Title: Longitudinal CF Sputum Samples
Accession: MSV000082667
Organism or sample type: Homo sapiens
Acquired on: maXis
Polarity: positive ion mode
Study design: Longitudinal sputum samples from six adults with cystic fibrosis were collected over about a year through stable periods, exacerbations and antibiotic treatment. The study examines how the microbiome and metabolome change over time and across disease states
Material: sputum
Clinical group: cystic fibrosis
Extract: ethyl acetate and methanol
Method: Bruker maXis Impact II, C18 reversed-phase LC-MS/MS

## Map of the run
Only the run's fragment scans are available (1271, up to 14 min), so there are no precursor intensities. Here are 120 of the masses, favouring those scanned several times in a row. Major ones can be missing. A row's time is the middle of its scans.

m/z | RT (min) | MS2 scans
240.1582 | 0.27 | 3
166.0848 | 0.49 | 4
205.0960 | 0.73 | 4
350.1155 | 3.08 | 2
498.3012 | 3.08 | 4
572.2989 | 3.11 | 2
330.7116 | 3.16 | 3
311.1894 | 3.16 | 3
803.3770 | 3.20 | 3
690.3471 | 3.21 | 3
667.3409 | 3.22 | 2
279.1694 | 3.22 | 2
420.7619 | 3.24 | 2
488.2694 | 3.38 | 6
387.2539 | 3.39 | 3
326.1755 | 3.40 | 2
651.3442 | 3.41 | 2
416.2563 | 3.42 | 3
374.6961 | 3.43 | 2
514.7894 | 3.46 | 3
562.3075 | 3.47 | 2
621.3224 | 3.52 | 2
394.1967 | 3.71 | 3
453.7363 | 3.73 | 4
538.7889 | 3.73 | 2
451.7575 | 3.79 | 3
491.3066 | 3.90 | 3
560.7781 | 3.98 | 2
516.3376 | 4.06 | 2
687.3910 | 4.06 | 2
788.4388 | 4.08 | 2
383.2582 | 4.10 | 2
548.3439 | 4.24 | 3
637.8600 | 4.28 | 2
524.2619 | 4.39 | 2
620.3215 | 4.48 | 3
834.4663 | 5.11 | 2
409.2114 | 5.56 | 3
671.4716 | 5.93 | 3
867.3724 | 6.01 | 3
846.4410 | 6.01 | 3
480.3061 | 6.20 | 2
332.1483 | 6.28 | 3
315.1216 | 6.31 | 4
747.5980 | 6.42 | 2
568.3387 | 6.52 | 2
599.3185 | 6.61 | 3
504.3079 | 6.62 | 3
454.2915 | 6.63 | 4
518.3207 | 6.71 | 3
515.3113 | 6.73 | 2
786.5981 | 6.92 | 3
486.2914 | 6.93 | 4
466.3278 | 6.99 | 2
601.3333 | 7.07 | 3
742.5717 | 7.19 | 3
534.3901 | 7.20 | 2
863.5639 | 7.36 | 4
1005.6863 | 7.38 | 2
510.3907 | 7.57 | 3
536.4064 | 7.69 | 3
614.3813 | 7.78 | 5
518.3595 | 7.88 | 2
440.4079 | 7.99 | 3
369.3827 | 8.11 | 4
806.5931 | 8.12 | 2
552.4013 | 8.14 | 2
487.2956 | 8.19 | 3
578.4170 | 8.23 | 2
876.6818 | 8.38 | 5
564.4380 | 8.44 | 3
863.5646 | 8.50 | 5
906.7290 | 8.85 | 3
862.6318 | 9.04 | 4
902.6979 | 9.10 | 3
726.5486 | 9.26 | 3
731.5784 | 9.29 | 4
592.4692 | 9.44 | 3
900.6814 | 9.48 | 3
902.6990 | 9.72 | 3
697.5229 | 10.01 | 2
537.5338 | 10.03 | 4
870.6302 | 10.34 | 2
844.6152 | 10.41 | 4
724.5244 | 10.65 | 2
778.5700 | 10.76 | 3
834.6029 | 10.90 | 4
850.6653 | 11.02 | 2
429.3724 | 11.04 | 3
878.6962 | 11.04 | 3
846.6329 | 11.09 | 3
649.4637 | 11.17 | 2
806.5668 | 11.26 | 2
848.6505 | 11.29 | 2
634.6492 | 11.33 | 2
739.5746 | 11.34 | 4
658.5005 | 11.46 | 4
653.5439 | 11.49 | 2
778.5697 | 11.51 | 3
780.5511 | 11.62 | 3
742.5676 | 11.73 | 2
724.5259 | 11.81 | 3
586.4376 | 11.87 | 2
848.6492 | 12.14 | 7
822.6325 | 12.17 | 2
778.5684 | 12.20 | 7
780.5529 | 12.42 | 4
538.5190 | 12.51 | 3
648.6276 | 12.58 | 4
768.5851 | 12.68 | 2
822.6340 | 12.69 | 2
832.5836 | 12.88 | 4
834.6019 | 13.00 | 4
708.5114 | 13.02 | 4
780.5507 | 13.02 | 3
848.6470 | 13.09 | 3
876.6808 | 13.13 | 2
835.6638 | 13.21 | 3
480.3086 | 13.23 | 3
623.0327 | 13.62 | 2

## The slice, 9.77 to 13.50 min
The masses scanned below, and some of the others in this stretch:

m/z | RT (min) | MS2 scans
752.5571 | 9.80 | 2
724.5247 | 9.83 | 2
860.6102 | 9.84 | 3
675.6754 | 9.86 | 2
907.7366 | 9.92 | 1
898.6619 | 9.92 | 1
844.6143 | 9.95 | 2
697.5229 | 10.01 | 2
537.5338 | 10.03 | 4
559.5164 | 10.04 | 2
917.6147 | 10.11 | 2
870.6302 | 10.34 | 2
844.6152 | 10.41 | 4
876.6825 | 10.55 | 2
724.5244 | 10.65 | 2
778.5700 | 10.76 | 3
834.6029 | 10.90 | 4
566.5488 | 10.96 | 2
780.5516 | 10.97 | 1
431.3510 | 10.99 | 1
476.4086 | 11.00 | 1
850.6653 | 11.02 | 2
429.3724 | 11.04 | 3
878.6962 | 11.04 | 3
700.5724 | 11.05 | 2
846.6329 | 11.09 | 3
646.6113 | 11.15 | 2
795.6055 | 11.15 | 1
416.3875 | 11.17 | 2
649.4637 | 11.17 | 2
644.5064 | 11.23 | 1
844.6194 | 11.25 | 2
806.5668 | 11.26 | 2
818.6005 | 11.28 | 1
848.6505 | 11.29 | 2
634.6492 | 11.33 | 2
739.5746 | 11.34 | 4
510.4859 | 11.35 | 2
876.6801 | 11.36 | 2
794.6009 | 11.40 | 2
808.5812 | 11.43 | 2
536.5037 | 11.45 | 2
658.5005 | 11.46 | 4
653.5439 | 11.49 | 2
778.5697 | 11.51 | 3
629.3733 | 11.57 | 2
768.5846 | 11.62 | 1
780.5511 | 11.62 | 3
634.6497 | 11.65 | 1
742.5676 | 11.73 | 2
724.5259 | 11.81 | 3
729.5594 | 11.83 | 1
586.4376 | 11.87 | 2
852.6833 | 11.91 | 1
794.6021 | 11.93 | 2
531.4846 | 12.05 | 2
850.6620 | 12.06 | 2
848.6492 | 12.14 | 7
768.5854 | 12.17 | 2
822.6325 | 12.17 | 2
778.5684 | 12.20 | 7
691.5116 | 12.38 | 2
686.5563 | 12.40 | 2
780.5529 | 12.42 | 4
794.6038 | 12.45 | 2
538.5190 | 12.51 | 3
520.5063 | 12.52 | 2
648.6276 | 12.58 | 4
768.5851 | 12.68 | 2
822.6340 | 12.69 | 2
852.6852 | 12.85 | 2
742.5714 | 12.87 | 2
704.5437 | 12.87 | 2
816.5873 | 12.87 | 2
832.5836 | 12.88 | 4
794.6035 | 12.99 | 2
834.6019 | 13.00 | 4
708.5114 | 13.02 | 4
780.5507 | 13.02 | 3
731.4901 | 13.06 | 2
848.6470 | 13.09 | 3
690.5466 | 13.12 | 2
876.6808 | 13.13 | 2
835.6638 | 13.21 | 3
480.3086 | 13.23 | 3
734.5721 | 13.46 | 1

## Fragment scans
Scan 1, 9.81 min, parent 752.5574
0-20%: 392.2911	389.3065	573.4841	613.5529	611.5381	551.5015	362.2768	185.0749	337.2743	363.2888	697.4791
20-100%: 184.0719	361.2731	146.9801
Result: Ion formula C43H79NO7P+; adduct and structure open. (p = 0.99). Likely class: Glycerophospholipids.
Assigned peaks:
  337.2743 C24H35N+•
  361.2731 C26H35N+•
  363.2888 C26H37N+•
  573.4841 C37H65O4+
  613.5529 C41H73O3+

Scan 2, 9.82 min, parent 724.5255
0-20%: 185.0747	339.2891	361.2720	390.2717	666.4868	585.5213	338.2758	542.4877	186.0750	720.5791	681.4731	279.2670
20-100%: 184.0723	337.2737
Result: Ion formula C41H75NO7P+; adduct and structure open. (p = 0.94). Likely class: Glycerophospholipids.
Assigned peaks:
  279.2670 C19H35O+
  337.2737 C24H35N+•
  339.2891 C24H37N+•
  361.2720 C23H37O3+
  390.2717 C20H41NO4P+
  542.4877 C36H64NO2+
  585.5213 C39H69O3+

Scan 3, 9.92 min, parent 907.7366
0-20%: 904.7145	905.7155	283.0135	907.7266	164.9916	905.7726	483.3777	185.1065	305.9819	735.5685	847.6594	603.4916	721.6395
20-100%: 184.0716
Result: Tentatively the lipid PC O-46:5 (C54H100NO7P, [M+H]+). The selected precursor is its M+1 isotope peak. (p = 0.67)

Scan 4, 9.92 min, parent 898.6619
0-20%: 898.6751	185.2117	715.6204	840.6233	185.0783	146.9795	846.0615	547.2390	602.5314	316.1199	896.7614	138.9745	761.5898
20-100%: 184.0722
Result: Tentatively the lipid PC 46:7 (C54H94NO8P, [M+H-H2O]+). This scan alone may not settle the call. (p = 0.66).
Assigned peaks:
  761.5898 C50H82O3P+
  840.6233 C51H87NO6P+ (C3H6O lost)

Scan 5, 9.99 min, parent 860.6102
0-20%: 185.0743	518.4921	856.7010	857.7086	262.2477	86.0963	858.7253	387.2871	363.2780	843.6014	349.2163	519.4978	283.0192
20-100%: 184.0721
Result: Fragments are those of a phosphatidylcholine. Mass fits PC 42:7, C50H86NO8P, as [M+H]+. Sum composition; the individual chains are not resolved.
Assigned peaks:
  86.0963 C5H12N+
  387.2871 C25H39O3+

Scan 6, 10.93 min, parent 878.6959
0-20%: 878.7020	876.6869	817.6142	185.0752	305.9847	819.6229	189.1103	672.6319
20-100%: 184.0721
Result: Ion C52H97NO7P+, likely [M+H]+ of C52H96NO7P; structure open. (p = 0.84)

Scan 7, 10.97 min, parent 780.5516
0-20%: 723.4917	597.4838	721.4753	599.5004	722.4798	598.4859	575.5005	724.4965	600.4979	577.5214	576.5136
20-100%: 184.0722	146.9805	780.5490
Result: Tentative composition C42H80NNaO8P+. (p = 0.62).
Assigned peaks:
  146.9805 C2H5NaO4P+
  597.4838 C39H65O4+
  599.5004 C39H67O4+
  721.4753 C39H71NaO8P+ (C3H9N lost)
  780.5490 C42H80NNaO8P+ precursor

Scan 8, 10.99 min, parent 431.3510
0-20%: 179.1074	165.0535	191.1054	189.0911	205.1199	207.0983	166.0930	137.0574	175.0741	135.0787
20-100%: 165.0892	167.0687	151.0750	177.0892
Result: Tentative composition C28H47O3+. (p = 0.72).
Assigned peaks:
  135.0787 C9H11O+
  137.0574 C8H9O2+
  165.0535 C9H9O3+
  165.0892 C10H13O2+
  167.0687 C9H11O3+
  175.0741 C11H11O2+
  177.0892 C11H13O2+
  191.1054 C12H15O2+
  205.1199 C13H17O2+
  207.0983 C12H15O3+
Candidates for C28H46O3 [M+H]+, with the chance of each:
  CC1=C(C)C2=C(CCC(C)(CCCC(C)CCCC(C)CCCC(C)C)O2)C(=O)C1=O: 0.11
  CC(=CCC1=C(O)C(C)=C(C)C(=O)C1=O)CCCC(C)CCCC(C)CCCC(C)C: 0.06
  Cc1c(O)cc2c(c1C)OC(C)(CCCC(C)CCCC(C)CCCC(C)C)CC2=O: 0.05
  Cc1c(O)cc2c(c1C=O)OC(C)(CCCC(C)CCCC(C)CCCC(C)C)CC2: 0.03
  other: 0.75

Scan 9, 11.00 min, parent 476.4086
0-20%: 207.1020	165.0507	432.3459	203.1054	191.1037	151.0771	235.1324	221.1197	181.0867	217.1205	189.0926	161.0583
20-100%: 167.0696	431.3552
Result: Tentative composition C30H54NO3+. This scan alone may not settle the call. (p = 0.87).
Assigned peaks:
  161.0583 C10H9O2+
  167.0696 C9H11O3+
  191.1037 C12H15O2+
  203.1054 C13H15O2+
  217.1205 C14H17O2+

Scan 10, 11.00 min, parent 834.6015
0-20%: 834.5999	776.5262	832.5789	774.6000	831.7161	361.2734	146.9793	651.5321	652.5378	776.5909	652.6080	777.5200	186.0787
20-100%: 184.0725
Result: Ion C48H85NO8P+, likely [M+H]+ of C48H84NO8P; structure open. (p = 0.77). Likely class: Glycerophospholipids.
Assigned peaks:
  776.5262 C45H77O8P+•
  834.5999 C48H85NO8P+ precursor

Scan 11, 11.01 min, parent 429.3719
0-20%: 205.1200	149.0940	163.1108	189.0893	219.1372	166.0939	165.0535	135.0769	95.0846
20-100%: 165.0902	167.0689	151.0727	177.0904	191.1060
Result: Tentative composition C29H49O2+. (p = 0.58).
Assigned peaks:
  95.0846 C7H11+
  149.0940 C10H13O+
  151.0727 C9H11O2+
  163.1108 C11H15O+
  165.0902 C10H13O2+
  177.0904 C11H13O2+
  189.0893 C12H13O2+
  191.1060 C12H15O2+
  205.1200 C13H17O2+
  219.1372 C14H19O2+

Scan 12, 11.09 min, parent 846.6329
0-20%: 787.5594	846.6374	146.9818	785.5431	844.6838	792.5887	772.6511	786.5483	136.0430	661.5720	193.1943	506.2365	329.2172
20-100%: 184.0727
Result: Likely the lipid PC O-42:7 (C50H88NO7P, [M+H]+). This scan alone may not settle the call. (p = 0.71).
Assigned peaks:
  146.9818 C4H4O4P+
  193.1943 C14H25+
  787.5594 C47H80O7P+ (C3H9N lost)
  846.6374 C50H89NO7P+ precursor

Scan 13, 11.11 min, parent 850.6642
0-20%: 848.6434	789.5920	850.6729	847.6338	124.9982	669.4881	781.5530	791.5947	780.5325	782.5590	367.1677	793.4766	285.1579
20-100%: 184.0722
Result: Ion C50H93NO7P+, likely [M+H]+ of C50H92NO7P; structure open. (p = 0.83). Likely class: Glycerophospholipids.
Assigned peaks:
  124.9982 C2H6O4P+

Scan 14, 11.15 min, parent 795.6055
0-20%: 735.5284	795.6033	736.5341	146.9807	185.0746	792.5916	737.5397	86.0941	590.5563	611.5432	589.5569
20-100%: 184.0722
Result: [M+H]+ of PC O-38:5, C46H84NO7P. The selected precursor is its M+1 isotope peak. (p = 0.91)

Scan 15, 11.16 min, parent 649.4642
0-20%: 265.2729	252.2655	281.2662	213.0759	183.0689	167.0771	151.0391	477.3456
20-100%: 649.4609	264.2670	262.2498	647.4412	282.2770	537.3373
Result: Tentative composition C38H65O8+. This scan alone may not settle the call. Much of the strong signal is not assigned to this ion.

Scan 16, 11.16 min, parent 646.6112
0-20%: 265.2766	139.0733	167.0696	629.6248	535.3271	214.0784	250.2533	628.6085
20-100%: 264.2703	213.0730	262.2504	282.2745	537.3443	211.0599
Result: Ion formula C42H80NO3+; adduct and structure open.

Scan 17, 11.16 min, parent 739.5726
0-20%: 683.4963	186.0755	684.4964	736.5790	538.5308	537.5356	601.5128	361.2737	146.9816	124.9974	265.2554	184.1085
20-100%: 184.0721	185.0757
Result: Tentative composition C40H81N2NaO6P+. (p = 0.65).
Assigned peaks:
  146.9816 C4H4O4P+
  537.5356 C39H69+
  538.5308 C38H68N+

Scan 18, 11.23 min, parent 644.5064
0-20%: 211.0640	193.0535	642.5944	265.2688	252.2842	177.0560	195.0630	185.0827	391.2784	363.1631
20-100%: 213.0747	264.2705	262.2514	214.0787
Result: Likely the lipid HexCer 30:1;O2 (C36H69NO8, [M+H]+). (p = 0.75).
Assigned peaks:
  177.0560 C13H7N+•
  195.0630 C10H11O4+
  213.0747 C10H13O5+
  262.2514 C18H32N+

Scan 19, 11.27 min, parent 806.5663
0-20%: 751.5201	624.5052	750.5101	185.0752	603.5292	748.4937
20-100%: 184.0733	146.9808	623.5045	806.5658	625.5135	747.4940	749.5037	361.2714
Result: Ion C46H81NO8P+, likely [M+H]+ of C46H80NO8P; structure open. (p = 0.90). Likely class: Glycerophospholipids.
Assigned peaks:
  361.2714 C23H37O3+
  603.5292 C39H71O4+
  748.4937 C43H73O8P+•
  749.5037 C43H74O8P+ (C3H7N lost)
  751.5201 C43H76O8P+ (C3H5N lost)
  806.5658 C46H81NO8P+ precursor

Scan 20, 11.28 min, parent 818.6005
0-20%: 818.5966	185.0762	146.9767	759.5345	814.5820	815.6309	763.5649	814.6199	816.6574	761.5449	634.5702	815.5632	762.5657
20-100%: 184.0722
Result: Likely the lipid PC O-40:7 (C48H84NO7P, [M+H]+). (p = 0.75)

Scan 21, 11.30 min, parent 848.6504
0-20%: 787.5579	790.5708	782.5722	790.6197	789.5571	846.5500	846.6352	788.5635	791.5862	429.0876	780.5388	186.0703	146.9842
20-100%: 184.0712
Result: Ion C50H91NO7P+, likely [M+H]+ of C50H90NO7P; structure open. (p = 0.75).
Assigned peaks:
  782.5722 C48H81NO5P+
  790.5708 C46H81NO7P+ (C4H10 lost)
  791.5862 C47H84O7P+ (C3H7N lost)

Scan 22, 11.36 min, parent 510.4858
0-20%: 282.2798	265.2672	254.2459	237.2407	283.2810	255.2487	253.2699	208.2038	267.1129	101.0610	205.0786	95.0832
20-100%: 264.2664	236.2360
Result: Tentatively the lipid Cer 32:1;O2 (C32H63NO3, [M+H]+). This scan alone may not settle the call. (p = 0.65).
Assigned peaks:
  208.2038 C14H26N+
  236.2360 C16H30N+
  254.2459 C16H32NO+
  264.2664 C18H34N+

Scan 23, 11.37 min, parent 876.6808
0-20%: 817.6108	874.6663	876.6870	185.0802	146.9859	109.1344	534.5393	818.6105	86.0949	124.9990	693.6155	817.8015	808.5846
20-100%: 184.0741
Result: Ion C52H95NO7P+, likely [M+H]+ of C52H94NO7P; structure open. (p = 0.81).
Assigned peaks:
  86.0949 C5H12N+
  124.9990 C2H6O4P+

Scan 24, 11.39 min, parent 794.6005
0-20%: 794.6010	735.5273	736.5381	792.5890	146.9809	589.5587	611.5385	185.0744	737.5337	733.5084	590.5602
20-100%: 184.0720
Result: Likely the lipid PC O-38:5 (C46H84NO7P, [M+H]+). This scan alone may not settle the call. (p = 0.72).
Assigned peaks:
  589.5587 C36H78O3P+
  735.5273 C43H76O7P+ (C3H9N lost)
  794.6010 C46H85NO7P+ precursor

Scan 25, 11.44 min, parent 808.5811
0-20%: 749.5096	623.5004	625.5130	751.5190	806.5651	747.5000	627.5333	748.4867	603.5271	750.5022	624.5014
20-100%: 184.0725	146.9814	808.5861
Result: Ion C46H83NO8P+, likely [M+H]+ of C46H82NO8P; structure open. (p = 0.72). Likely class: Glycerophospholipids. This scan alone may not settle the call.
Assigned peaks:
  603.5271 C39H71O4+
  750.5022 C42H73NO8P+ (C4H10 lost)
  751.5190 C43H76O8P+ (C3H7N lost)
  808.5861 C46H83NO8P+ precursor

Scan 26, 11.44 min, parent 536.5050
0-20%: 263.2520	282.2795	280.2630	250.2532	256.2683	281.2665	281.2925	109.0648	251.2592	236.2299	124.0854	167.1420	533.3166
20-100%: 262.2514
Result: Tentatively the lipid Cer 34:2;O2 (C34H65NO3, [M+H]+). This scan alone may not settle the call. (p = 0.66).
Assigned peaks:
  262.2514 C18H32N+

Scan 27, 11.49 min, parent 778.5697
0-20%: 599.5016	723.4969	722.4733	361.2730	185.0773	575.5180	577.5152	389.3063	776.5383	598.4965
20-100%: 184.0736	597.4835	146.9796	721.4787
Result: Tentative composition C45H81NO7P+. This scan alone may not settle the call. (p = 0.71).
Assigned peaks:
  361.2730 C26H35N+•
  389.3063 C28H39N+•
  577.5152 C37H69O4+

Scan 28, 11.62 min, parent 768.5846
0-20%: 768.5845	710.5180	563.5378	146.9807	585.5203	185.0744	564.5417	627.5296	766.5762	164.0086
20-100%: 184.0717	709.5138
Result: Tentative composition C44H83NO7P+. This scan alone may not settle the call. (p = 0.73).
Assigned peaks:
  585.5203 C39H69O3+
  709.5138 C41H74O7P+ (C3H9N lost)
  768.5845 C44H83NO7P+ precursor

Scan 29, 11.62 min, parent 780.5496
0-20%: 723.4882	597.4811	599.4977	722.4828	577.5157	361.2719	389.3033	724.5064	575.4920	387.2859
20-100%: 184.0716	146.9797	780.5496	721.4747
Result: Tentative composition C42H80NNaO8P+. (p = 0.62). Likely class: Glycerophospholipids.
Assigned peaks:
  146.9797 C2H5NaO4P+
  361.2719 C23H37O3+
  387.2859 C25H39O3+
  721.4747 C39H71NaO8P+ (C3H9N lost)
  723.4882 C39H73NaO8P+ (C3H7N lost)
  780.5496 C42H80NNaO8P+ precursor

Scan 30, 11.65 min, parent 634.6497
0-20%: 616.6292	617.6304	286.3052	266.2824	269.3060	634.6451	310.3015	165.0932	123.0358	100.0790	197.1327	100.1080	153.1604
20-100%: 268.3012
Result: Ion C42H84NO2+, likely [M+H]+ of C42H83NO2; structure open.

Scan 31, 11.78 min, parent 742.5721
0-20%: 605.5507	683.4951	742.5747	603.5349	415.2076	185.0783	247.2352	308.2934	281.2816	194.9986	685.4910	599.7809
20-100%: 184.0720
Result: Likely the lipid PC O-34:3 (C42H80NO7P, [M+H]+). (p = 0.74).
Assigned peaks:
  281.2816 C19H37O+
  308.2934 C20H38NO+
  683.4951 C39H72O7P+ (C3H9N lost)
  742.5747 C42H81NO7P+ precursor

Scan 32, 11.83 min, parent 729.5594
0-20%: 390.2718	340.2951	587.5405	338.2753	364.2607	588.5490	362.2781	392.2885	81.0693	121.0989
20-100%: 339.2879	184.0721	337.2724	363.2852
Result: Tentatively the lipid PE O-36:3 (C41H78NO7P, [M+H]+). The selected precursor is its M+1 isotope peak. (p = 0.55)

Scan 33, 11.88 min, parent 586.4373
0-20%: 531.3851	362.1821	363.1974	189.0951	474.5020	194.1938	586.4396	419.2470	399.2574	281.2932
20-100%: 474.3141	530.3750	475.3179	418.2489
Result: Tentative composition C36H61NO3P+. This scan alone may not settle the call.

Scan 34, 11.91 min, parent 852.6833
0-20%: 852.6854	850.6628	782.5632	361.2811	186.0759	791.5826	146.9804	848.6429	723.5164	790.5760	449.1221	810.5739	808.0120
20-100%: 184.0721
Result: Tentatively the lipid PC O-42:4 (C50H94NO7P, [M+H]+). (p = 0.66).
Assigned peaks:
  361.2811 C20H42O3P+
  852.6854 C50H95NO7P+ precursor

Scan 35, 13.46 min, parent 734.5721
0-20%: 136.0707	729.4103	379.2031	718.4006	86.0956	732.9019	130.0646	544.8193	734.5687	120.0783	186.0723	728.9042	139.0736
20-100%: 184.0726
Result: Tentative composition C40H81NO8P+. (p = 0.68).
Assigned peaks:
  86.0956 C5H12N+
  130.0646 C9H8N+
  139.0736 C8H11O2+
  734.5687 C40H81NO8P+ precursor

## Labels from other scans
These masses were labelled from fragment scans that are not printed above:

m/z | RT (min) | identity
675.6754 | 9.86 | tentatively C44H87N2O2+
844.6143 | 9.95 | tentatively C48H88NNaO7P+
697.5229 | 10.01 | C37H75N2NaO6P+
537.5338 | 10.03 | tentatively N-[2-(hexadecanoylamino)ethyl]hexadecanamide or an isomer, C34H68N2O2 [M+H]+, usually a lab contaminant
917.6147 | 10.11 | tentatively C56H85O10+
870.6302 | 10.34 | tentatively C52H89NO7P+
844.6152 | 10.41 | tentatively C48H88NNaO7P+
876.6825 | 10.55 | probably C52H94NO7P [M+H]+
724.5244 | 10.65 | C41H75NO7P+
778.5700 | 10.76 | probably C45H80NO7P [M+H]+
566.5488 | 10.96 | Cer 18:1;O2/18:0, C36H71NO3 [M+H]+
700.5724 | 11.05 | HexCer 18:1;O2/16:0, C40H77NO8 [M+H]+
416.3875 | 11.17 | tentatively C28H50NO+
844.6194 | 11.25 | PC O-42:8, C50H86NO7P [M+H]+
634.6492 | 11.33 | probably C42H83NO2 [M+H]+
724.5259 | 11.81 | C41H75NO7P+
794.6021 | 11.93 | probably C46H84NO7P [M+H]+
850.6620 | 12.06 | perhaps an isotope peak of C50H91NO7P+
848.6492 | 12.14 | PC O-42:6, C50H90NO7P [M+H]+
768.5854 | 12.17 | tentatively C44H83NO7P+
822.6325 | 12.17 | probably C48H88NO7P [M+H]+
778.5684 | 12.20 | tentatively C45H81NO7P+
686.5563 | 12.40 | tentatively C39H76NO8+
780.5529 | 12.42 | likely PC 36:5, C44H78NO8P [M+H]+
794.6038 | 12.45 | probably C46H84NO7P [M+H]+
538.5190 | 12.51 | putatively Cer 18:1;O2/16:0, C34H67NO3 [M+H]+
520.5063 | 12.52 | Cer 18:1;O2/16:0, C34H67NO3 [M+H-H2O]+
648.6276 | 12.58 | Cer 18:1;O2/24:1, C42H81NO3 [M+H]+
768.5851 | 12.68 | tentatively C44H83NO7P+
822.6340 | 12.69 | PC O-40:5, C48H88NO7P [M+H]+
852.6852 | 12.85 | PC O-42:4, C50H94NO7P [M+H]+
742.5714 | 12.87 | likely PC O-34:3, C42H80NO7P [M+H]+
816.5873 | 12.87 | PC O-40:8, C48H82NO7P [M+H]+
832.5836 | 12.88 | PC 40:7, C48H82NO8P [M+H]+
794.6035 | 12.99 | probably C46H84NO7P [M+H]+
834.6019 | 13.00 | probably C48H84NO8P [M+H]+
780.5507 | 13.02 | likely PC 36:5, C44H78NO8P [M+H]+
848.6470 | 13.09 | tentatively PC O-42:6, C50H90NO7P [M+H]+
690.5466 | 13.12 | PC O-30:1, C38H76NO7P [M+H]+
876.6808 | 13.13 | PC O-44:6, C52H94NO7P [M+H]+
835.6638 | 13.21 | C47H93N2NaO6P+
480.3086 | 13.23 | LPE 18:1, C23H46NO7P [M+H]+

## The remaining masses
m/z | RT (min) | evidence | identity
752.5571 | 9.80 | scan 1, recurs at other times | C43H79NO7P+ (perhaps background, or a peak's tail)
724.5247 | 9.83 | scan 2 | C41H75NO7P+
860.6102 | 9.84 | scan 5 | PC 42:7, C50H86NO8P [M+H]+
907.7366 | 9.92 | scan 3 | perhaps an isotope peak of C54H101NO7P+
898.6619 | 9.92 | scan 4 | tentatively PC 46:7, C54H94NO8P [M+H-H2O]+
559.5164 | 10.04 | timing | probably [M+Na]+ of the molecule that gives 537.5338 (tentatively N-[2-(hexadecanoylamino)ethyl]hexadecanamide or an isomer), usually a lab contaminant
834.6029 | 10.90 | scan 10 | probably C48H84NO8P [M+H]+
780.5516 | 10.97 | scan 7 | tentatively C42H80NNaO8P+
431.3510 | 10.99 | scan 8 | tentatively C28H47O3+
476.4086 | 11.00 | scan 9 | tentatively C30H54NO3+
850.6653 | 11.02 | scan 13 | probably C50H92NO7P [M+H]+
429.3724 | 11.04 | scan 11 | tentatively C29H49O2+
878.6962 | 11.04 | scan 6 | probably C52H96NO7P [M+H]+
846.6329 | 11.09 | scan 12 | likely PC O-42:7, C50H88NO7P [M+H]+
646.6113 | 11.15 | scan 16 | probably C42H80NO3+
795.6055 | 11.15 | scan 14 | perhaps an isotope peak of C46H85NO7P+
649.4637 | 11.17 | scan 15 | tentatively C38H65O8+ (the spectrum may be mixed)
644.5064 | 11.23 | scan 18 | likely HexCer 30:1;O2, C36H69NO8 [M+H]+
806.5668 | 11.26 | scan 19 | probably C46H80NO8P [M+H]+
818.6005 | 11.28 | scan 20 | likely PC O-40:7, C48H84NO7P [M+H]+
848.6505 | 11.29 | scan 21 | probably C50H90NO7P [M+H]+
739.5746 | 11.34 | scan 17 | tentatively C40H81N2NaO6P+
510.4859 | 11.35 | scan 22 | tentatively Cer 32:1;O2, C32H63NO3 [M+H]+
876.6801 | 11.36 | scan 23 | probably C52H94NO7P [M+H]+
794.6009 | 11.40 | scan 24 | likely PC O-38:5, C46H84NO7P [M+H]+
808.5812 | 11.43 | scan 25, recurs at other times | probably C46H82NO8P [M+H]+ (perhaps background, or a peak's tail)
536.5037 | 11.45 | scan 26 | tentatively Cer 34:2;O2, C34H65NO3 [M+H]+
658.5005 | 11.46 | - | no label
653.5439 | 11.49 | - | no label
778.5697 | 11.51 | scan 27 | tentatively C45H81NO7P+
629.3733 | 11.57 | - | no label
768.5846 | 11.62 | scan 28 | tentatively C44H83NO7P+
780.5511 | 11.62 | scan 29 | tentatively C42H80NNaO8P+
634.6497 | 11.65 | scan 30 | probably C42H83NO2 [M+H]+
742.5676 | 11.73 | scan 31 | likely PC O-34:3, C42H80NO7P [M+H]+
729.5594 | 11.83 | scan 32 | perhaps an isotope peak of C41H79NO7P+
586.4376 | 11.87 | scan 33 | tentatively C36H61NO3P+
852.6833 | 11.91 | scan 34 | tentatively PC O-42:4, C50H94NO7P [M+H]+
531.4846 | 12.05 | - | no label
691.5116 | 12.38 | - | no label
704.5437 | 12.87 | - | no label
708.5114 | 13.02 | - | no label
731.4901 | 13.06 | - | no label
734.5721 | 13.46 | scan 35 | tentatively C40H81NO8P+

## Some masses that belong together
- At 10.03 min, 2 masses probably come from one molecule, tentatively N-[2-(hexadecanoylamino)ethyl]hexadecanamide or an isomer (C34H68N2O2), usually a lab contaminant: 537.5338 [M+H]+ and 559.5164 [M+Na]+.